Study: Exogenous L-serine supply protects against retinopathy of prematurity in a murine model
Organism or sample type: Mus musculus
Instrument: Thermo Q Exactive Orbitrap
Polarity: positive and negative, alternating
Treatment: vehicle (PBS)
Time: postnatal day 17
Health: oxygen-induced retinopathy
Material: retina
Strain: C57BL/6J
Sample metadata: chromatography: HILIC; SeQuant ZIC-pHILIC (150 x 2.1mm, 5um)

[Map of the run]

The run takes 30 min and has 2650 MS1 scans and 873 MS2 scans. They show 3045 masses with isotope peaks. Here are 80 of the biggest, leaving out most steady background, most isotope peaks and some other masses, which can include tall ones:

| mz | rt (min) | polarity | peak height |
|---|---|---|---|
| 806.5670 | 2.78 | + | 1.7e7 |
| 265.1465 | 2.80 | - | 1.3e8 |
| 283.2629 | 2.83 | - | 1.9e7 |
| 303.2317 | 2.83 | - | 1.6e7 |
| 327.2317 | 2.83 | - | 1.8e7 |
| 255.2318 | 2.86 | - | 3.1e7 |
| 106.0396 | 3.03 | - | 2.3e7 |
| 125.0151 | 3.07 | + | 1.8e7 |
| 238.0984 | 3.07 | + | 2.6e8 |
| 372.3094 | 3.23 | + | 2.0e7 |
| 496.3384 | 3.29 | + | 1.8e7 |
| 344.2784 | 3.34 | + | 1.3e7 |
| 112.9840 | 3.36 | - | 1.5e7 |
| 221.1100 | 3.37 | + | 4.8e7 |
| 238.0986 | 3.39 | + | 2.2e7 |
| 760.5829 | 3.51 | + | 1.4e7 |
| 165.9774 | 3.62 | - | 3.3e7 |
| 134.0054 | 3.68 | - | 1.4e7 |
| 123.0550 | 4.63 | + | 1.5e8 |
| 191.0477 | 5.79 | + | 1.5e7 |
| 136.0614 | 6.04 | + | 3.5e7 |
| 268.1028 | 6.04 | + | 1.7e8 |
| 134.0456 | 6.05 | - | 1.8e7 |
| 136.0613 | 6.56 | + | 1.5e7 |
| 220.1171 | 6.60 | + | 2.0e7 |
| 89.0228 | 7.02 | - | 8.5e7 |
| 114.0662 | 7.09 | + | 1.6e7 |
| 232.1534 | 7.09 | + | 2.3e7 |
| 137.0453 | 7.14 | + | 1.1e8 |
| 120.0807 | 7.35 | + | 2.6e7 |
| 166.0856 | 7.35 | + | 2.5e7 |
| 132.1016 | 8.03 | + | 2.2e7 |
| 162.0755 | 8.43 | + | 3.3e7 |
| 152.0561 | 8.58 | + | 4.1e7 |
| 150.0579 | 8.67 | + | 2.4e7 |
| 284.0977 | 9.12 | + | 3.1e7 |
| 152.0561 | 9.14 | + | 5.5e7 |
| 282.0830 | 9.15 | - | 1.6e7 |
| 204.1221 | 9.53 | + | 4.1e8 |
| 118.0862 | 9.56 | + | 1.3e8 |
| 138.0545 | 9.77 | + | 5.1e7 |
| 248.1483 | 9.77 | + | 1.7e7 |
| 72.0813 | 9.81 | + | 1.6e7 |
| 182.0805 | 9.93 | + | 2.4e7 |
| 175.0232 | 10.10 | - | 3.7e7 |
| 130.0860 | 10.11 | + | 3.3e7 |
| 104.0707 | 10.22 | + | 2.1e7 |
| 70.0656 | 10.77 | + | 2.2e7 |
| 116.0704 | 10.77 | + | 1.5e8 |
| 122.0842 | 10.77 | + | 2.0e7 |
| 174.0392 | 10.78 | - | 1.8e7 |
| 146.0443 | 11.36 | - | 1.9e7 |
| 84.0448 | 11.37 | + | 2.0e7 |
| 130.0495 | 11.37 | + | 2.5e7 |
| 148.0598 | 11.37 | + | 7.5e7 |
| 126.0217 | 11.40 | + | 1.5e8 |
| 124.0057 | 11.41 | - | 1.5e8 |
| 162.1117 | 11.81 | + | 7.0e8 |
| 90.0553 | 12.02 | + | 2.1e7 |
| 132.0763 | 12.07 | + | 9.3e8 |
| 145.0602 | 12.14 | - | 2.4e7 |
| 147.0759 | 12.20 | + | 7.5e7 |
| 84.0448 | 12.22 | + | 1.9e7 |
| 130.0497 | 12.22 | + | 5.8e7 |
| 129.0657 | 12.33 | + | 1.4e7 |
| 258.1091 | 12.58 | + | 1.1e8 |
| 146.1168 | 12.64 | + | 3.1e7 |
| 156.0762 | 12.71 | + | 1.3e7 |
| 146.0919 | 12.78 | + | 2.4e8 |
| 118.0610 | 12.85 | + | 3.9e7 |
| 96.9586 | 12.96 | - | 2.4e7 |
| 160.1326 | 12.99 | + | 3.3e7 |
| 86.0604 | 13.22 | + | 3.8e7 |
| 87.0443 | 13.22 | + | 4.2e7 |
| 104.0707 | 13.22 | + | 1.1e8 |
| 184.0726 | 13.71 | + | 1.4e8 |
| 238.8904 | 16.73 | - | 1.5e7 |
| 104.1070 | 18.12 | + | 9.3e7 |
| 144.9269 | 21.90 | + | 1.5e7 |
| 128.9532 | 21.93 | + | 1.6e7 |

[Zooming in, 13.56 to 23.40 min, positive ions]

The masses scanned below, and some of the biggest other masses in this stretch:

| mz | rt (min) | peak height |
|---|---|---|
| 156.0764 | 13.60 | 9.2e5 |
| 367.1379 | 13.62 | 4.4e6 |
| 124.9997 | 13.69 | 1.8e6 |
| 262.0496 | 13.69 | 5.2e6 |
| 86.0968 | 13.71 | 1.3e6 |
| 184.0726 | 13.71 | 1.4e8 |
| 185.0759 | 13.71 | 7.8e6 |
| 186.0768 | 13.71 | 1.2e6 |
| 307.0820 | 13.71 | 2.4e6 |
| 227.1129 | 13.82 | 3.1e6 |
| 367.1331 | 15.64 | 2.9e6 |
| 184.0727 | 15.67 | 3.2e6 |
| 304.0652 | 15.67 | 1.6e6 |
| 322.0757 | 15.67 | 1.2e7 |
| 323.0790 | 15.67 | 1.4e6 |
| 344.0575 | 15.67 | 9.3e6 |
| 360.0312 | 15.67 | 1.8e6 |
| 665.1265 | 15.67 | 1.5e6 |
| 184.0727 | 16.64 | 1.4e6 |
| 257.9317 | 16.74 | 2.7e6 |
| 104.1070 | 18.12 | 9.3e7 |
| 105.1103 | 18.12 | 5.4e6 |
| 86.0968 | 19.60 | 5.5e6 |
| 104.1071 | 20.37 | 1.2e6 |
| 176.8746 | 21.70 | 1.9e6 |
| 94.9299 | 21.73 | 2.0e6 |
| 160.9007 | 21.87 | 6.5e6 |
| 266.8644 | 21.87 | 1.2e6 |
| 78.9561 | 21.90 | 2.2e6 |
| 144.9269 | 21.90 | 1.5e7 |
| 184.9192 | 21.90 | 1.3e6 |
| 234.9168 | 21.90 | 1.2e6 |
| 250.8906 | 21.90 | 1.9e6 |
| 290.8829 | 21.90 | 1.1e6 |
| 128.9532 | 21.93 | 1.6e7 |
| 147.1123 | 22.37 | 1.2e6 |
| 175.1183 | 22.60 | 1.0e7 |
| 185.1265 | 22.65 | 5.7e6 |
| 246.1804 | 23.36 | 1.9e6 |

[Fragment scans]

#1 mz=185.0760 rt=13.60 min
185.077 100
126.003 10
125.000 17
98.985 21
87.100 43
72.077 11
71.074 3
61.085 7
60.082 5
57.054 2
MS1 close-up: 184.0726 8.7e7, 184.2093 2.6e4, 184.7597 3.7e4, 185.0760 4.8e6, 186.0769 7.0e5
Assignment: The ion is C5H15NO4P+. The selected precursor is its M+1 isotope peak.

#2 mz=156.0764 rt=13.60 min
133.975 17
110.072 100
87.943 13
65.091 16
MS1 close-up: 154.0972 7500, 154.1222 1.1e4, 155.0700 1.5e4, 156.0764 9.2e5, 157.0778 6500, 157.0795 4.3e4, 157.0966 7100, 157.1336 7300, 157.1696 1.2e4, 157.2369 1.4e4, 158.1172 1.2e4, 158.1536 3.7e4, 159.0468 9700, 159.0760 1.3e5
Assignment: Likely formula C6H9N3O2 ([M+H]+, ion C6H10N3O2+).
Fragment ions:
- 110.072 = C5H8N3+
Candidates for C6H9N3O2 [M+H]+, with the chance of each:
- histidine, NC(Cc1c[nH]cn1)C(=O)O (38%)
- Cc1ncc(N)n1CC(=O)O (in silico) (6%)
- 3-(1-Pyrazolyl)-alanine, NC(Cn1cccn1)C(=O)O (3%)
- something else (53%)

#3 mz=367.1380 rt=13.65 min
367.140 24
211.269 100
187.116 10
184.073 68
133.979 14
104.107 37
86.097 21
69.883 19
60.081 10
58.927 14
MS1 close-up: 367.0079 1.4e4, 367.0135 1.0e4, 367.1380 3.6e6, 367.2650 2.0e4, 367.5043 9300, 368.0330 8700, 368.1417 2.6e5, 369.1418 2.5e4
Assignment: The ion is C10H29N2O8P2+. Another ion of the same compound would help confirm this.
Fragment ions:
- 60.081 = C3H10N+
- 86.097 = C5H12N+
- 104.107 = C5H14NO+
- 184.073 = C5H15NO4P+
- 367.140 = C10H29N2O8P2+ (precursor)

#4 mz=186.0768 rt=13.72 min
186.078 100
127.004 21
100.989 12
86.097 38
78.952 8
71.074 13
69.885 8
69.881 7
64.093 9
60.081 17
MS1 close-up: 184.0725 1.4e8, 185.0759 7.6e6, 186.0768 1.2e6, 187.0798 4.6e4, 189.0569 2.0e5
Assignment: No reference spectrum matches. No formula scored well. Precursor loses C3H9N to 127.004.

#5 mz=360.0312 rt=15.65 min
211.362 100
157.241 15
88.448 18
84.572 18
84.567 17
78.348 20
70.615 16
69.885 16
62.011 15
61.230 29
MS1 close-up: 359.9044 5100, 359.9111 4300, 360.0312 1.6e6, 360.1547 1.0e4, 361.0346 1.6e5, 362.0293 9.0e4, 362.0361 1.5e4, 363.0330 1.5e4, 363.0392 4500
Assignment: The ion is C11H15KNO10+. Another ion of the same compound would help confirm this. Some main peaks are unassigned, so the spectrum may be mixed.

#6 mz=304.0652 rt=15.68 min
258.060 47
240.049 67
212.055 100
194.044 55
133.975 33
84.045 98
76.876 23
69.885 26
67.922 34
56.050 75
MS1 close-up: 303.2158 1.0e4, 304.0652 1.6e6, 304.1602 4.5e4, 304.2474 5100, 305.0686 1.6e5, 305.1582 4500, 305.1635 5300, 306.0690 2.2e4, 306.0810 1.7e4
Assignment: Tentative composition C11H14NO9+.
Fragment ions:
- 56.050 = C3H6N+
- 84.045 = C4H6NO+
- 212.055 = C9H10NO5+
- 240.049 = C10H10NO6+
- 258.060 = C10H12NO7+

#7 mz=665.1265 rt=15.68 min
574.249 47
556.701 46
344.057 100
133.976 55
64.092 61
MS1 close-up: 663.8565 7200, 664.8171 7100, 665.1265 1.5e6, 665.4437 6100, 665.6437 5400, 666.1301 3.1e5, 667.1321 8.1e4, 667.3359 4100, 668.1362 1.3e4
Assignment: Appears at about the same time as scan 5, and the two masses fit one molecule, C11H15NO10, as [M+K]+ there and [2M+Na]+ here. The ion is then C22H30N2NaO20+.

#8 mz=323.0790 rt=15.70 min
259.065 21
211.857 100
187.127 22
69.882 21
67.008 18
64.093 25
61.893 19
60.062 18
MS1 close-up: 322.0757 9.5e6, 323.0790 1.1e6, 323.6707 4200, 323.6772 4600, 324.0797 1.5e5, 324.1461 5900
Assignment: The ion is C11H16NO10+. The selected precursor is its M+1 isotope peak.

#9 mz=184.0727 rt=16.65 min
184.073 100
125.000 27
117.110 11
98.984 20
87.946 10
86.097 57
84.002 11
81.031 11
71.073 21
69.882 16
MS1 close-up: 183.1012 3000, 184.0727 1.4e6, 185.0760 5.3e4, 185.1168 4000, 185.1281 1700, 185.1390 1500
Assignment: The ion is C5H15NO4P+.
Fragment ions:
- 86.097 = C5H12N+
- 98.984 = H4O4P+
- 125.000 = C2H6O4P+
- 184.073 = C5H15NO4P+ (precursor)
Candidates for C5H14NO4P [M]+, with the chance of each:
- Phosphocholine, C[N+](C)(C)CCOP(=O)([O-])O (30%)
- something else (70%)

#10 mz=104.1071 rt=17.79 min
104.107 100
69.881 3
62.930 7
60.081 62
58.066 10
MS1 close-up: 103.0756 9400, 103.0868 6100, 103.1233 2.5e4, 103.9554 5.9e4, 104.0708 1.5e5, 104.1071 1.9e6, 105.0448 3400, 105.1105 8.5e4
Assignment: [M]+ of C5H14NO; a weak lead is Choline, C[N+](C)(C)CCO or something close to it. Likely class: Organonitrogen compounds.
Fragment ions:
- 58.066 = C3H8N+
- 60.081 = C3H10N+
- 104.107 = C5H14NO+ (precursor)
Candidates for C5H14NO [M]+, with the chance of each:
- Choline, C[N+](C)(C)CCO (46%)
- something else (54%)

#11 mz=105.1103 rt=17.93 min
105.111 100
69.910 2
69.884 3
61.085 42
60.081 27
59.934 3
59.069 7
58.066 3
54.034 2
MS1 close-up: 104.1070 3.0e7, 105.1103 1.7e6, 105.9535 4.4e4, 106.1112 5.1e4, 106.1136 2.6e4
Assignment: Tentative composition C5H14NO+. The selected precursor is its M+1 isotope peak.

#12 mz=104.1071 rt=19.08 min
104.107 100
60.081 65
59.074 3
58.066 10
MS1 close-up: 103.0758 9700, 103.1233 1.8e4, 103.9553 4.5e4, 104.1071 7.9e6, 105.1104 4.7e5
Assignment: [M]+ of C5H14NO; a weak lead is Choline, C[N+](C)(C)CCO or something close to it.
Fragment ions:
- 58.066 = C3H8N+
- 60.081 = C3H10N+
- 104.107 = C5H14NO+ (precursor)
Candidates for C5H14NO [M]+, with the chance of each:
- Choline, C[N+](C)(C)CCO (47%)
- something else (53%)

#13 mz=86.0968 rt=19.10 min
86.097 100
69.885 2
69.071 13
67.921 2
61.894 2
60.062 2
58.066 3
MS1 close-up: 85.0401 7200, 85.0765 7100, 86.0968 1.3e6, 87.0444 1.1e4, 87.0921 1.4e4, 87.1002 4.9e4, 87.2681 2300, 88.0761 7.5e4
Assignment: Tentative composition C5H12N+.
Fragment ions:
- 58.066 = C3H8N+
- 69.071 = C5H9+
- 86.097 = C5H12N+ (precursor)
Candidates for C5H11N [M+H]+, with the chance of each:
- Piperidine, C1CCNCC1 (12%)
- 3-methylbut-3-en-2-amine, C=C(C)C(C)N (6%)
- 3-methylbut-1-en-1-amine, CC(C)C=CN (5%)
- 3-methylbutan-2-imine, CC(=N)C(C)C (4%)
- Cyclopentylamine, NC1CCCC1 (3%)
- something else (70%)

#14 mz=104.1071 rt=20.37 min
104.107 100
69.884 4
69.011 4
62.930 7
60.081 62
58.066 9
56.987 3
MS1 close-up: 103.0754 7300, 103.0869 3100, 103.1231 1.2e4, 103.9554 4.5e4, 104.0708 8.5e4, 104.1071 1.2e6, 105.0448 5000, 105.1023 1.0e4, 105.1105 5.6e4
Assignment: [M]+ of C5H14NO; a weak lead is Choline, C[N+](C)(C)CCO or something close to it.
Fragment ions:
- 58.066 = C3H8N+
- 60.081 = C3H10N+
- 104.107 = C5H14NO+ (precursor)
Candidates for C5H14NO [M]+, with the chance of each:
- Choline, C[N+](C)(C)CCO (46%)
- something else (54%)

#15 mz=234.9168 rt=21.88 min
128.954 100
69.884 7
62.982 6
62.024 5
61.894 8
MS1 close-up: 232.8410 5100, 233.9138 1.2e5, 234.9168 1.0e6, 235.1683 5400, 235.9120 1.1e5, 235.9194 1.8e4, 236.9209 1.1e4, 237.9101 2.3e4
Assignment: Reads as inorganic or metal-containing ion.

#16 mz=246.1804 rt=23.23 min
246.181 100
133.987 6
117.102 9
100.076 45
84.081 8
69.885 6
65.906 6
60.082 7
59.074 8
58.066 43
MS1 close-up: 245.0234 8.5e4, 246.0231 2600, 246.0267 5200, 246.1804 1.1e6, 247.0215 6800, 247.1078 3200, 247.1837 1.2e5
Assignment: [M]+ of C11H24N3O3; best candidate, uncertain: C[N+](C)(C)CC(=O)NCCCCC(N)C(=O)O.
Fragment ions:
- 58.066 = C3H8N+
- 60.082 = C3H10N+
- 84.081 = C5H10N+
- 100.076 = C5H10NO+
- 117.102 = C5H13N2O+
- 246.181 = C11H24N3O3+ (precursor)
Candidates for C11H24N3O3 [M]+, with the chance of each:
- C[N+](C)(C)CC(=O)NCCCCC(N)C(=O)O (60%)
- C[N+](C)(C)CC(=O)NC(CCCCN)C(=O)O (in silico) (5%)
- something else (35%)

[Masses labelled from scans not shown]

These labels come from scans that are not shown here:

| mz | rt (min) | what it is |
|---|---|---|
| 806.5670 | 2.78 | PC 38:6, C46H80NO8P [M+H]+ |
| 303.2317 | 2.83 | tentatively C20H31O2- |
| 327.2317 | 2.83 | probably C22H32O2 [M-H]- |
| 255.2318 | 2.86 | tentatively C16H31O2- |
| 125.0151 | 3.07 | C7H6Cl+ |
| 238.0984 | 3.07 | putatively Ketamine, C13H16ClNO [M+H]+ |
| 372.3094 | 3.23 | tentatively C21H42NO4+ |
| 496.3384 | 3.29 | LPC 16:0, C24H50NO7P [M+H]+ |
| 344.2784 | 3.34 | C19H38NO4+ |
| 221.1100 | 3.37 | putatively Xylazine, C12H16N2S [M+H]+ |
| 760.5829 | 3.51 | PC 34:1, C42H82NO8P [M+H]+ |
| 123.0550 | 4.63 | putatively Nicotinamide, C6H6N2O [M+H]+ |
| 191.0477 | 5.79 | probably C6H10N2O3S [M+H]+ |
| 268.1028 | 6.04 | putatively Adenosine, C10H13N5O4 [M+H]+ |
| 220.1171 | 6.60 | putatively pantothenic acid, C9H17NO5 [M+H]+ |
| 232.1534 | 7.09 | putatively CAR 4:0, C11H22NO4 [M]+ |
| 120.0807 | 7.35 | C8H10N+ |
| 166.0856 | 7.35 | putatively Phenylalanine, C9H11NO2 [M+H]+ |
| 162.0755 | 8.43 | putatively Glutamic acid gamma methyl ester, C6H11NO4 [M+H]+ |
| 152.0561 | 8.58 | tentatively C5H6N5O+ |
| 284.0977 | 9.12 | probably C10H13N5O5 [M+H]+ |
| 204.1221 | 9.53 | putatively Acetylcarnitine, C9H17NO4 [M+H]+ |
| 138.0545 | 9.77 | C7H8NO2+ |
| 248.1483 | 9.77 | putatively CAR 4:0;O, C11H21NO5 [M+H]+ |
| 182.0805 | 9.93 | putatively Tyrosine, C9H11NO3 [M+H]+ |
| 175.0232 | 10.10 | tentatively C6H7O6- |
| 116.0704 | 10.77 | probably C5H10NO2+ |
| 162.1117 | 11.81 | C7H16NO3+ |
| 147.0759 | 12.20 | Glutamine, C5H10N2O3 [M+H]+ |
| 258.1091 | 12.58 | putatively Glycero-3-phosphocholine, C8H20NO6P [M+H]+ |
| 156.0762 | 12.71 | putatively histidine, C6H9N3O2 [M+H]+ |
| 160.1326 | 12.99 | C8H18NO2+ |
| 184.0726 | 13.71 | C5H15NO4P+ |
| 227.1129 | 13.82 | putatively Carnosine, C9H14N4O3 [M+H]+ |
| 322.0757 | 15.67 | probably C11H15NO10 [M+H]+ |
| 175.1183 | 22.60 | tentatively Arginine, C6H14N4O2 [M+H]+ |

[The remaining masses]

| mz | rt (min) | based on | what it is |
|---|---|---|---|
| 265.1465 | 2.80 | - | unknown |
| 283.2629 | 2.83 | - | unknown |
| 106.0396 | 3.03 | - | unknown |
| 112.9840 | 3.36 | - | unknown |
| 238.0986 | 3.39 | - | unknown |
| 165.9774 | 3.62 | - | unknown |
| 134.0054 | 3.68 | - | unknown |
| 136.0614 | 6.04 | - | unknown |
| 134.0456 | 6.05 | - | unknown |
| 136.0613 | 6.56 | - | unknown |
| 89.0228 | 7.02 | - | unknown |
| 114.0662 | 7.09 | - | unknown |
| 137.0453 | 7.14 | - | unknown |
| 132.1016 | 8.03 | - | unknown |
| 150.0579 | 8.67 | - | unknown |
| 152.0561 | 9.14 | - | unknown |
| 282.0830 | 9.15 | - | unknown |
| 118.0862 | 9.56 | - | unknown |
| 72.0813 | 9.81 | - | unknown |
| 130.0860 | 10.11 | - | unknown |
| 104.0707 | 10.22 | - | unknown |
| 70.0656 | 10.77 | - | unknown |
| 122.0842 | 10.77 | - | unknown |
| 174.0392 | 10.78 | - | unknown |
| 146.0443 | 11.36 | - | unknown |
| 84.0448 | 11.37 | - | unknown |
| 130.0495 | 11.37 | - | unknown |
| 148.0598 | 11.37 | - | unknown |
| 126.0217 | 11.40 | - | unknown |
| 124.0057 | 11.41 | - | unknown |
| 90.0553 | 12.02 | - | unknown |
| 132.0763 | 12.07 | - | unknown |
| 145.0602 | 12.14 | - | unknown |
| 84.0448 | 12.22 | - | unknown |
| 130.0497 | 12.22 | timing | probably [M+H-NH3]+ of the molecule that gives 147.0759 (Glutamine) |
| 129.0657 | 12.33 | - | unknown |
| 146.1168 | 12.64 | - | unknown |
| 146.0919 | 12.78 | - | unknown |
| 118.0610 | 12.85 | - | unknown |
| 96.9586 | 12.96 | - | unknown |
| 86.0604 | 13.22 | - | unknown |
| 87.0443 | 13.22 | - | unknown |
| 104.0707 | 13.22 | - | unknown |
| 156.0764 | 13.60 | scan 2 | probably C6H9N3O2 [M+H]+ |
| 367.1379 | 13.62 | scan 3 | probably C10H29N2O8P2+ |
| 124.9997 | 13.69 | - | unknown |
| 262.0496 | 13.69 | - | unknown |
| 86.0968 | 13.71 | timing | probably an in-source fragment of the molecule that gives 367.1379 (C10H29N2O8P2+) |
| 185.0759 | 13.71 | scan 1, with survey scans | probably an isotope peak of 184.0726 |
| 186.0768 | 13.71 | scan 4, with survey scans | probably an isotope peak of 184.0726 |
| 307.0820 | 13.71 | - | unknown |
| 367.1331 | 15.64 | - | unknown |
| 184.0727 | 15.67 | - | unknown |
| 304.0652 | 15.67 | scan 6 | tentatively C11H14NO9+ |
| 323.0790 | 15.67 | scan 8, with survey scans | probably an isotope peak of 322.0757 |
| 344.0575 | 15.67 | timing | probably [M+Na]+ of the molecule that gives 322.0757 (C11H15NO10) |
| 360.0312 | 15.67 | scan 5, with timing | probably [M+K]+ of the molecule that gives 322.0757 (C11H15NO10) |
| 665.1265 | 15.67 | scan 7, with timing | probably [2M+Na]+ of the molecule that gives 322.0757 (C11H15NO10) |
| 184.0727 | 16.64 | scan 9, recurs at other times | C5H15NO4P+ (perhaps background, or a peak's tail) |
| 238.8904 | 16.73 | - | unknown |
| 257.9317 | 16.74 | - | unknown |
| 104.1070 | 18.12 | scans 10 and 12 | tentatively Choline or an isomer, C5H14NO [M]+ |
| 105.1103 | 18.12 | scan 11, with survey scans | probably an isotope peak of 104.1070 |
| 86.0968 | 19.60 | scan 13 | tentatively C5H12N+ |
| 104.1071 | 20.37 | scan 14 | tentatively Choline or an isomer, C5H14NO [M]+ |
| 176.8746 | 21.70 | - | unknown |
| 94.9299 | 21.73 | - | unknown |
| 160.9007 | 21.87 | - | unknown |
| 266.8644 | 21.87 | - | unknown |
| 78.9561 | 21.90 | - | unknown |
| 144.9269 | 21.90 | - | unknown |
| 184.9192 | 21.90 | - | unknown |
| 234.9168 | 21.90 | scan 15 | probably an inorganic or metal-containing ion |
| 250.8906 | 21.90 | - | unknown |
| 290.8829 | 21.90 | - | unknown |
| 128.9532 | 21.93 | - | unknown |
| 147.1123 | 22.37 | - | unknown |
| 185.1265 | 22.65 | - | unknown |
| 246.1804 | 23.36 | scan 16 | tentatively C[N+](C)(C)CC(=O)NCCCCC(N)C(=O)O, C11H24N3O3 [M]+ |

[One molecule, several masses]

- At 12.20 min, 2 masses probably come from one molecule, Glutamine (C5H10N2O3): 147.0759 [M+H]+ and 130.0497 [M+H-NH3]+.
- At 15.67 min, 4 masses probably come from one molecule, C11H15NO10: 322.0757 [M+H]+, 344.0575 [M+Na]+, 360.0312 [M+K]+ and 665.1265 [2M+Na]+.